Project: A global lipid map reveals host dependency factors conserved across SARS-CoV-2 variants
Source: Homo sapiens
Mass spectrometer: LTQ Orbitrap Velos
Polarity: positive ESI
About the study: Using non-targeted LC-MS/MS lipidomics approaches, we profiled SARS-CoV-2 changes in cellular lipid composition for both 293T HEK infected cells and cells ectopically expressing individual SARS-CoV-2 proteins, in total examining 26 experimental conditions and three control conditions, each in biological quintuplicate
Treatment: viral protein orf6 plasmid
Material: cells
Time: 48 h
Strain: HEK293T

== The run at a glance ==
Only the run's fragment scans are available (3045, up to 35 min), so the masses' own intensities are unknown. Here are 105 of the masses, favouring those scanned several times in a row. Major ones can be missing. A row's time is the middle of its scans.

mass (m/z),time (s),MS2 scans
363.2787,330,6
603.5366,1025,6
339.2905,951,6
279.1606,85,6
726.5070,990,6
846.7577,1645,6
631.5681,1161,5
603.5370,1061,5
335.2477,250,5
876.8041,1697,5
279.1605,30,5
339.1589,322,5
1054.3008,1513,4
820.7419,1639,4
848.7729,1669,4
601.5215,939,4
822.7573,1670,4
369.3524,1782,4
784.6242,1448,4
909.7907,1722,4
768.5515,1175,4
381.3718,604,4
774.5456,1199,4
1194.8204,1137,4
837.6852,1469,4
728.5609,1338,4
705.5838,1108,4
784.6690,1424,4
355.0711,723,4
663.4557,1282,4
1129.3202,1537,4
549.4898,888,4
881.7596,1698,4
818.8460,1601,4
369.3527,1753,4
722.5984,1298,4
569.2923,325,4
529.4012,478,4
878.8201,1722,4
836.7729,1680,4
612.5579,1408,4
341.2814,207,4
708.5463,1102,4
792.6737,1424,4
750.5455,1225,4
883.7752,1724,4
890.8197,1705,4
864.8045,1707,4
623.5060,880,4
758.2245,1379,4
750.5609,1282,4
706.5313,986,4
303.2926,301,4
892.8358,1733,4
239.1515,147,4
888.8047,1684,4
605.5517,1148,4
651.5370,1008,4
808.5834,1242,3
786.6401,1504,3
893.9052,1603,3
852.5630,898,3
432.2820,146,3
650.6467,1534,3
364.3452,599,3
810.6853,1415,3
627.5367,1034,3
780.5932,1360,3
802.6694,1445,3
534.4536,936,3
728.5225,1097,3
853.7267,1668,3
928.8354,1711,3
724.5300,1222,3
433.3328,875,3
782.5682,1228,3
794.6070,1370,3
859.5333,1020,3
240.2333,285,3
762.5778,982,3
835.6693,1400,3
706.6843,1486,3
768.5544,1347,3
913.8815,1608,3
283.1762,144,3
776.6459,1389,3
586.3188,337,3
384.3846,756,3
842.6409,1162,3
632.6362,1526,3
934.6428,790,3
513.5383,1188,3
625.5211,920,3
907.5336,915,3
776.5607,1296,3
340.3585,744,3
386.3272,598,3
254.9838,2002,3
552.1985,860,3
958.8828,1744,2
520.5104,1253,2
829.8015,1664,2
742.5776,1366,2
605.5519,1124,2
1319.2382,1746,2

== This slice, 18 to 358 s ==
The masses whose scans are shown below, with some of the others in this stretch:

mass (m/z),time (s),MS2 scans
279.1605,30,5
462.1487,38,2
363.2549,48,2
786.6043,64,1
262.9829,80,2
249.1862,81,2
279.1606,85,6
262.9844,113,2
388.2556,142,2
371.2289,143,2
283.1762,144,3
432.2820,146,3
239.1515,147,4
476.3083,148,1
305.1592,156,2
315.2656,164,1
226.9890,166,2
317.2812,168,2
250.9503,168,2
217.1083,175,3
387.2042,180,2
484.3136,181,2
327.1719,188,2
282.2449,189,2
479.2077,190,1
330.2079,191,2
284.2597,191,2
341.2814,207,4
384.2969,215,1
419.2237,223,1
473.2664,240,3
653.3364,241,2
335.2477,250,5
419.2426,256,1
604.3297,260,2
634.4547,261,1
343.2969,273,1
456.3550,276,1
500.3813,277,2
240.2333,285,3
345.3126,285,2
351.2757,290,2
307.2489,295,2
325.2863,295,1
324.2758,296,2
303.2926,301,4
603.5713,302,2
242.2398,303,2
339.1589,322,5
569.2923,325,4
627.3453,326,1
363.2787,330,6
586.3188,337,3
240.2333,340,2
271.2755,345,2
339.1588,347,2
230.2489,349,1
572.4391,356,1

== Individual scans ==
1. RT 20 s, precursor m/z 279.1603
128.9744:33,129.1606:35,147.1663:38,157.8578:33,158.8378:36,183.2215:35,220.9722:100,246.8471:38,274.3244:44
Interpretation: Best ion formula, uncertain: C16H23O4+. This scan alone may not settle the call.

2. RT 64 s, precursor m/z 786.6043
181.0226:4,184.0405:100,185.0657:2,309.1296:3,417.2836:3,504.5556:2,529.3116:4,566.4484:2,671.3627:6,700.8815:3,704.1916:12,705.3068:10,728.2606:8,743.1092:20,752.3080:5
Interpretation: Best ion formula, uncertain: C44H85NO8P+. This scan alone may not settle the call.
Fragment ions:
  184.0405 C11H6NO2+

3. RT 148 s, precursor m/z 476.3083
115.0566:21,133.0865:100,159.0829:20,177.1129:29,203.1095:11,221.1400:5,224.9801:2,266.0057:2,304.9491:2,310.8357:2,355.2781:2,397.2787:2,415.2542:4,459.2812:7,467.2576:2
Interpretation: C20H42O11, seen as [M+NH4]+; assigned to decaethylene glycol, OCCOCCOCCOCCOCCOCCOCCOCCOCCOCCO. Class: Organooxygen compounds.
Fragment ions:
  133.0865 C6H13O3+ (*CCOCCOCCO)
  177.1129 C8H17O4+ (*CCOCCOCCOCCO)
  221.1400 C10H21O5+ (*CCOCCOCCOCCOCCO)
  459.2812 C20H43O11+ (loss of NH3)
Structure candidates for C20H42O11 [M+NH4]+, most likely first:
  decaethylene glycol, OCCOCCOCCOCCOCCOCCOCCOCCOCCOCCO, p=0.91
  not listed, p=0.09

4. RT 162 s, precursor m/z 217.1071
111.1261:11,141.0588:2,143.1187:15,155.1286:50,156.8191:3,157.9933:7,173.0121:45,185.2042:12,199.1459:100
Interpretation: Best ion formula, uncertain: C10H17O5+. This scan alone may not settle the call. Much of the strong signal is not assigned to this ion.

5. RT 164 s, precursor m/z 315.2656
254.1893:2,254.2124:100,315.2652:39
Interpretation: Ranked ion formulas (unconfirmed): C17H35N2O3+ 0.40.

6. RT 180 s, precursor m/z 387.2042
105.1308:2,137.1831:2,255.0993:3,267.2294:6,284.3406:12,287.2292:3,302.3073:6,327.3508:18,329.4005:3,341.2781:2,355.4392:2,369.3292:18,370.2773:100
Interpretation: The ion is C20H27N4O4+. This scan alone may not settle the call. Much of the strong signal is not assigned to this ion.

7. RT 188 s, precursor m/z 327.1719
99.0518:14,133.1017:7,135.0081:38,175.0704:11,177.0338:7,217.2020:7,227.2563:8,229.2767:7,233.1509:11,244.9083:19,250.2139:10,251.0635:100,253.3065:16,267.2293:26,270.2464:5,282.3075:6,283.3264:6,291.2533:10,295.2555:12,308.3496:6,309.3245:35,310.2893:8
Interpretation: Best ion formula, uncertain: C19H23N2O3+. This scan alone may not settle the call. Much of the strong signal is not assigned to this ion.

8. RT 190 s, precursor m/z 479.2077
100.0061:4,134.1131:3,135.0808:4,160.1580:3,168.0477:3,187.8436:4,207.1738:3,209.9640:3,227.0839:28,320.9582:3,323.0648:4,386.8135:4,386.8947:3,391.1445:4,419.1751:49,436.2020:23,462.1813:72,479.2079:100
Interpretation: Losses from the precursor: NH3 to 462.1813, HNCO to 436.2020. Low-mass fragments fit 135.0808 C9H11O+.

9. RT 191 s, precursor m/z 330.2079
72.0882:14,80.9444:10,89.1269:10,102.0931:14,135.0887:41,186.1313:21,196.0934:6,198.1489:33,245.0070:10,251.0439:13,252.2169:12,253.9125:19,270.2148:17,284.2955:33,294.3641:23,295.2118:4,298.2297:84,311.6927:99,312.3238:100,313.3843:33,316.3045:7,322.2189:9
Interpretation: Best ion formula, uncertain: C20H28NO3+. This scan alone may not settle the call. Much of the strong signal is not assigned to this ion.

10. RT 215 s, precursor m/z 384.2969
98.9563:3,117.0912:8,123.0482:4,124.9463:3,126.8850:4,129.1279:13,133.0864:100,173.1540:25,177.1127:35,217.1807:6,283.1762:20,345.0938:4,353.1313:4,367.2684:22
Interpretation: C18H42NO7+; most likely C18H38O7 as [M+NH4]+. No structure assigned. Class: Organooxygen compounds.
Fragment ions:
  117.0912 C6H13O2+
  129.1279 C8H17O+
  133.0864 C6H13O3+
  173.1540 C10H21O2+
  177.1127 C8H17O4+
  283.1762 C12H27O7+ (loss of C6H15N)
Structure candidates for C18H38O7 [M+NH4]+, most likely first:
  CCCCCCOCCOCCOCCOCCOCCOCCO, p=0.43
  CCC(C)CCOCCOCCOCCOCCOCCOCCO, p=0.08
  not listed, p=0.49

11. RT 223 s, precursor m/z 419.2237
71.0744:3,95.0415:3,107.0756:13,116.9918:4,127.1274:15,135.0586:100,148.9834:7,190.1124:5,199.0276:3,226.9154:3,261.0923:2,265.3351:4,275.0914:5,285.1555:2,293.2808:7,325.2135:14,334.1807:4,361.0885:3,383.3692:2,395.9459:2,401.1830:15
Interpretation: Unknown.

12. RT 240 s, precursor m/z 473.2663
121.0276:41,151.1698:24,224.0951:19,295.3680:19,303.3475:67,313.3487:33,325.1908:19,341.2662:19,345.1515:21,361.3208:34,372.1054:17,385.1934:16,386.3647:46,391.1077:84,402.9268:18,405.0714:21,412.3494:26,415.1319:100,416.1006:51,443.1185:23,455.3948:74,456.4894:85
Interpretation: Best ion formula, uncertain: C26H37N2O6+. Another ion of the same compound would help confirm this. Much of the strong signal is not assigned to this ion.

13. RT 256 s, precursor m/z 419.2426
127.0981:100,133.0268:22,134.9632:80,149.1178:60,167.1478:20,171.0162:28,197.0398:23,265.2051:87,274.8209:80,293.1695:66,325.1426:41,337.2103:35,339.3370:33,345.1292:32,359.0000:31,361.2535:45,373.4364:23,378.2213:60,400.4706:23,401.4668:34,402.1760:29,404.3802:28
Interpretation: Low-mass fragments fit 149.1178 C7H17O3+, 127.0981 C5H11N4+.

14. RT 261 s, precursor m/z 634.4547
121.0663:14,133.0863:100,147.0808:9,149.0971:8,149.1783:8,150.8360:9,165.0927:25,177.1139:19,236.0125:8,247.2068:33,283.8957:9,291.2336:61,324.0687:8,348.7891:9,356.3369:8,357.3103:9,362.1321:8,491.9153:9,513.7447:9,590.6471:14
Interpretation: [M+NH4]+ of C33H60O10; best candidate, uncertain: Nonoxynol-9, CCCCCCCCCc1ccc(OCCOCCOCCOCCOCCOCCOCCOCCOCCO)cc1. Class: Phenol ethers. This scan alone may not settle the call.
Fragment ions:
  133.0863 C6H13O3+
  147.0808 C10H11O+
  149.0971 C10H13O+
  247.2068 C17H27O+
  291.2336 C19H31O2+
Structure candidates for C33H60O10 [M+NH4]+, most likely first:
  Nonoxynol-9, CCCCCCCCCc1ccc(OCCOCCOCCOCCOCCOCCOCCOCCOCCO)cc1, p=0.66
  not listed, p=0.34

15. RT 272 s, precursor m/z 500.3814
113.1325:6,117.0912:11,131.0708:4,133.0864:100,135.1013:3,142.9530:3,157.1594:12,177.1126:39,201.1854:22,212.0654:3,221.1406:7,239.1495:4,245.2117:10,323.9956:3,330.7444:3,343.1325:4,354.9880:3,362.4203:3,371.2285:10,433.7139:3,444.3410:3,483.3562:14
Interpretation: C24H54NO9+; most likely C24H50O9 as [M+NH4]+. No structure assigned. Class: Organooxygen compounds.
Fragment ions:
  113.1325 C8H17+
  117.0912 C6H13O2+
  133.0864 C6H13O3+
  157.1594 C10H21O+
  177.1126 C8H17O4+
  201.1854 C12H25O2+
  245.2117 C14H29O3+
  371.2285 C16H35O9+ (loss of C8H19N)
Structure candidates for C24H50O9 [M+NH4]+, most likely first:
  CCCCCCCCOCCOCCOCCOCCOCCOCCOCCOCCO, p=0.47
  CCCCC(CC)COCCOCCOCCOCCOCCOCCOCCOCCO, p=0.09
  not listed, p=0.44

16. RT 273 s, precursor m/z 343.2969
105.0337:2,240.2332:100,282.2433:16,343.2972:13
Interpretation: The ion is C19H39N2O3+. Class: Carboxylic acids and derivatives.
Fragment ions:
  240.2332 C15H30NO+ (loss of C4H9NO2)
  282.2433 C17H32NO2+ (loss of C2H7NO)
  343.2972 precursor

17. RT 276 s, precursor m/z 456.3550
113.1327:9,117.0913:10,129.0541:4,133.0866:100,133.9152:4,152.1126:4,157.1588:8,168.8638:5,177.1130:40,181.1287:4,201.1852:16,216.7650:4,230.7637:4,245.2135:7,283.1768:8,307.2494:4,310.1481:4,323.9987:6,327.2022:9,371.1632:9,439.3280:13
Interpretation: C22H50NO8+; most likely C22H46O8 as [M+NH4]+. No structure assigned. Class: Organooxygen compounds.
Fragment ions:
  113.1327 C8H17+
  117.0913 C6H13O2+
  133.0866 C6H13O3+
  157.1588 C10H21O+
  177.1130 C8H17O4+
  201.1852 C12H25O2+
  283.1768 C12H27O7+ (loss of C10H23NO)
  327.2022 C14H31O8+ (loss of C8H19N)
  439.3280 C22H47O8+ (loss of NH3)

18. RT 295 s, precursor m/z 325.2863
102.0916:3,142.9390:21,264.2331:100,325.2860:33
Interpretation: The ion is C19H37N2O2+.
Fragment ions:
  264.2331 C17H30NO+ (loss of C2H7NO)
  325.2860 precursor

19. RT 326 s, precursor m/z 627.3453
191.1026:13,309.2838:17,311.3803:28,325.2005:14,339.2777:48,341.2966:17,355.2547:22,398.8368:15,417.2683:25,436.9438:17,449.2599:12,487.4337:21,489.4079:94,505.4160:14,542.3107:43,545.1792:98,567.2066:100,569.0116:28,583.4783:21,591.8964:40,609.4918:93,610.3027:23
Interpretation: The ion is C38H47N2O6+. Another ion of the same compound would help confirm this. Much of the strong signal is not assigned to this ion.

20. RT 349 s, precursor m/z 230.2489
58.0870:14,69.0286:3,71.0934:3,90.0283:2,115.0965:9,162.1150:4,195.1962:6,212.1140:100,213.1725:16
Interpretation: Best ion formula, uncertain: C14H32NO+. May be an in-source fragment. Much of the strong signal is not assigned to this ion.

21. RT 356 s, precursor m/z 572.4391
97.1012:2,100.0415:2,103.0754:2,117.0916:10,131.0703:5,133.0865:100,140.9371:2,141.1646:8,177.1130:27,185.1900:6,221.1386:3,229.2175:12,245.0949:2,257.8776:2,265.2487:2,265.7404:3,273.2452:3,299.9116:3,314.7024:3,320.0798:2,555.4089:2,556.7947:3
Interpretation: C28H62NO10+; most likely C28H58O10 as [M+NH4]+. No structure assigned. Class: Organooxygen compounds.
Fragment ions:
  117.0916 C6H13O2+
  131.0703 C6H11O3+
  133.0865 C6H13O3+
  141.1646 C10H21+
  177.1130 C8H17O4+
  185.1900 C12H25O+
  229.2175 C14H29O2+
Structure candidates for C28H58O10 [M+NH4]+, most likely first:
  CCCCCCCCCCOCCOCCOCCOCCOCCOCCOCCOCCOCCO, p=0.50
  CC(C)CCCCCCCOCCOCCOCCOCCOCCOCCOCCOCCOCCO, p=0.05
  not listed, p=0.45

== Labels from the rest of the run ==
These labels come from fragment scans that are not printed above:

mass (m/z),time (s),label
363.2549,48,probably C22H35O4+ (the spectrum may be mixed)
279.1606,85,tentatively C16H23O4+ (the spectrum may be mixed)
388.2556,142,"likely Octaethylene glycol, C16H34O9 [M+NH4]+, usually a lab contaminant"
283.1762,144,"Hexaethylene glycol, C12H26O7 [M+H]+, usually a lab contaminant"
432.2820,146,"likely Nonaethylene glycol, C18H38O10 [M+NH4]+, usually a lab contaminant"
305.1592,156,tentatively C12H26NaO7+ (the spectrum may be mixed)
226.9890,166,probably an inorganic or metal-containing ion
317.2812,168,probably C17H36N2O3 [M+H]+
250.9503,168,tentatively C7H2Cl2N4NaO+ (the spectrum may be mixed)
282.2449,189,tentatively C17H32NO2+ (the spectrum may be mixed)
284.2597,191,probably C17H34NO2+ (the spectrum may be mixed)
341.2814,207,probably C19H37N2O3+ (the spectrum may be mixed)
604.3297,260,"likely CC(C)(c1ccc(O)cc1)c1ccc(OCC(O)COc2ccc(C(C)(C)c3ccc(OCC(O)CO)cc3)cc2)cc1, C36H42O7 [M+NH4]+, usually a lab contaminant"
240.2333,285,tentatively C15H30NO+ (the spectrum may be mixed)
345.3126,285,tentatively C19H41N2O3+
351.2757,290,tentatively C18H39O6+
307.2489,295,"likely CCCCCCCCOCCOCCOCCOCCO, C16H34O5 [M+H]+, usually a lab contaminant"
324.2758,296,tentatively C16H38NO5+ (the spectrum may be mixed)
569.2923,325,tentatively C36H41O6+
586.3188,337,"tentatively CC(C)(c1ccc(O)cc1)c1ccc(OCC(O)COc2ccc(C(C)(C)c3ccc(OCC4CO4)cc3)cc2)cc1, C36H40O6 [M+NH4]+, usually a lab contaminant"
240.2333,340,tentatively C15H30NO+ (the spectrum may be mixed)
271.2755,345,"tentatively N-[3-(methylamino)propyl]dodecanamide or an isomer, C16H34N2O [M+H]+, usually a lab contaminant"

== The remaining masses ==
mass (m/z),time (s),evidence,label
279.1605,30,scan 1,tentatively C16H23O4+
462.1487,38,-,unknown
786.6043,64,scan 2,tentatively C44H85NO8P+
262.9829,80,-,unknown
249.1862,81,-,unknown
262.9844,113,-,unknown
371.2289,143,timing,"probably [M+H]+ of the molecule that gives 388.2556 (likely Octaethylene glycol), usually a lab contaminant"
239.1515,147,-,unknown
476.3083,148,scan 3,"decaethylene glycol, C20H42O11 [M+NH4]+, usually a lab contaminant"
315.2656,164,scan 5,unknown
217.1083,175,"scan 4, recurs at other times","tentatively C10H17O5+ (the spectrum may be mixed) (perhaps background, or a peak's tail)"
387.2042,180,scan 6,probably C20H27N4O4+ (the spectrum may be mixed)
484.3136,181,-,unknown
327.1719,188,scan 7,tentatively C19H23N2O3+ (the spectrum may be mixed)
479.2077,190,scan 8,unknown
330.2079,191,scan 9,tentatively C20H28NO3+ (the spectrum may be mixed)
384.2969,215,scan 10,probably C18H38O7 [M+NH4]+
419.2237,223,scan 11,unknown
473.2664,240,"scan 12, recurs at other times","tentatively C26H37N2O6+ (the spectrum may be mixed) (perhaps background, or a peak's tail)"
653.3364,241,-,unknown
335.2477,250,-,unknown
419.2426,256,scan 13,unknown
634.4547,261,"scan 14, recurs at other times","tentatively Nonoxynol-9, C33H60O10 [M+NH4]+, usually a lab contaminant (perhaps background, or a peak's tail)"
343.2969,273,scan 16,C19H39N2O3+
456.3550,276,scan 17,probably C22H46O8 [M+NH4]+
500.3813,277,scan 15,probably C24H50O9 [M+NH4]+
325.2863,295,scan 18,C19H37N2O2+
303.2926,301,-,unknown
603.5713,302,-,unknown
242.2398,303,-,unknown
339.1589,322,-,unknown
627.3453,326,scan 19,probably C38H47N2O6+ (the spectrum may be mixed)
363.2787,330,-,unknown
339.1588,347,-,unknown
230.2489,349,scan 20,tentatively C14H32NO+ (the spectrum may be mixed)
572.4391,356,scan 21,"probably C28H58O10 [M+NH4]+, in a PEG-type series, so probably a contaminant"

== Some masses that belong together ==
- At 142 s, 2 masses probably come from one molecule, likely Octaethylene glycol (C16H34O9), usually a lab contaminant: 388.2556 [M+NH4]+ and 371.2289 [M+H]+.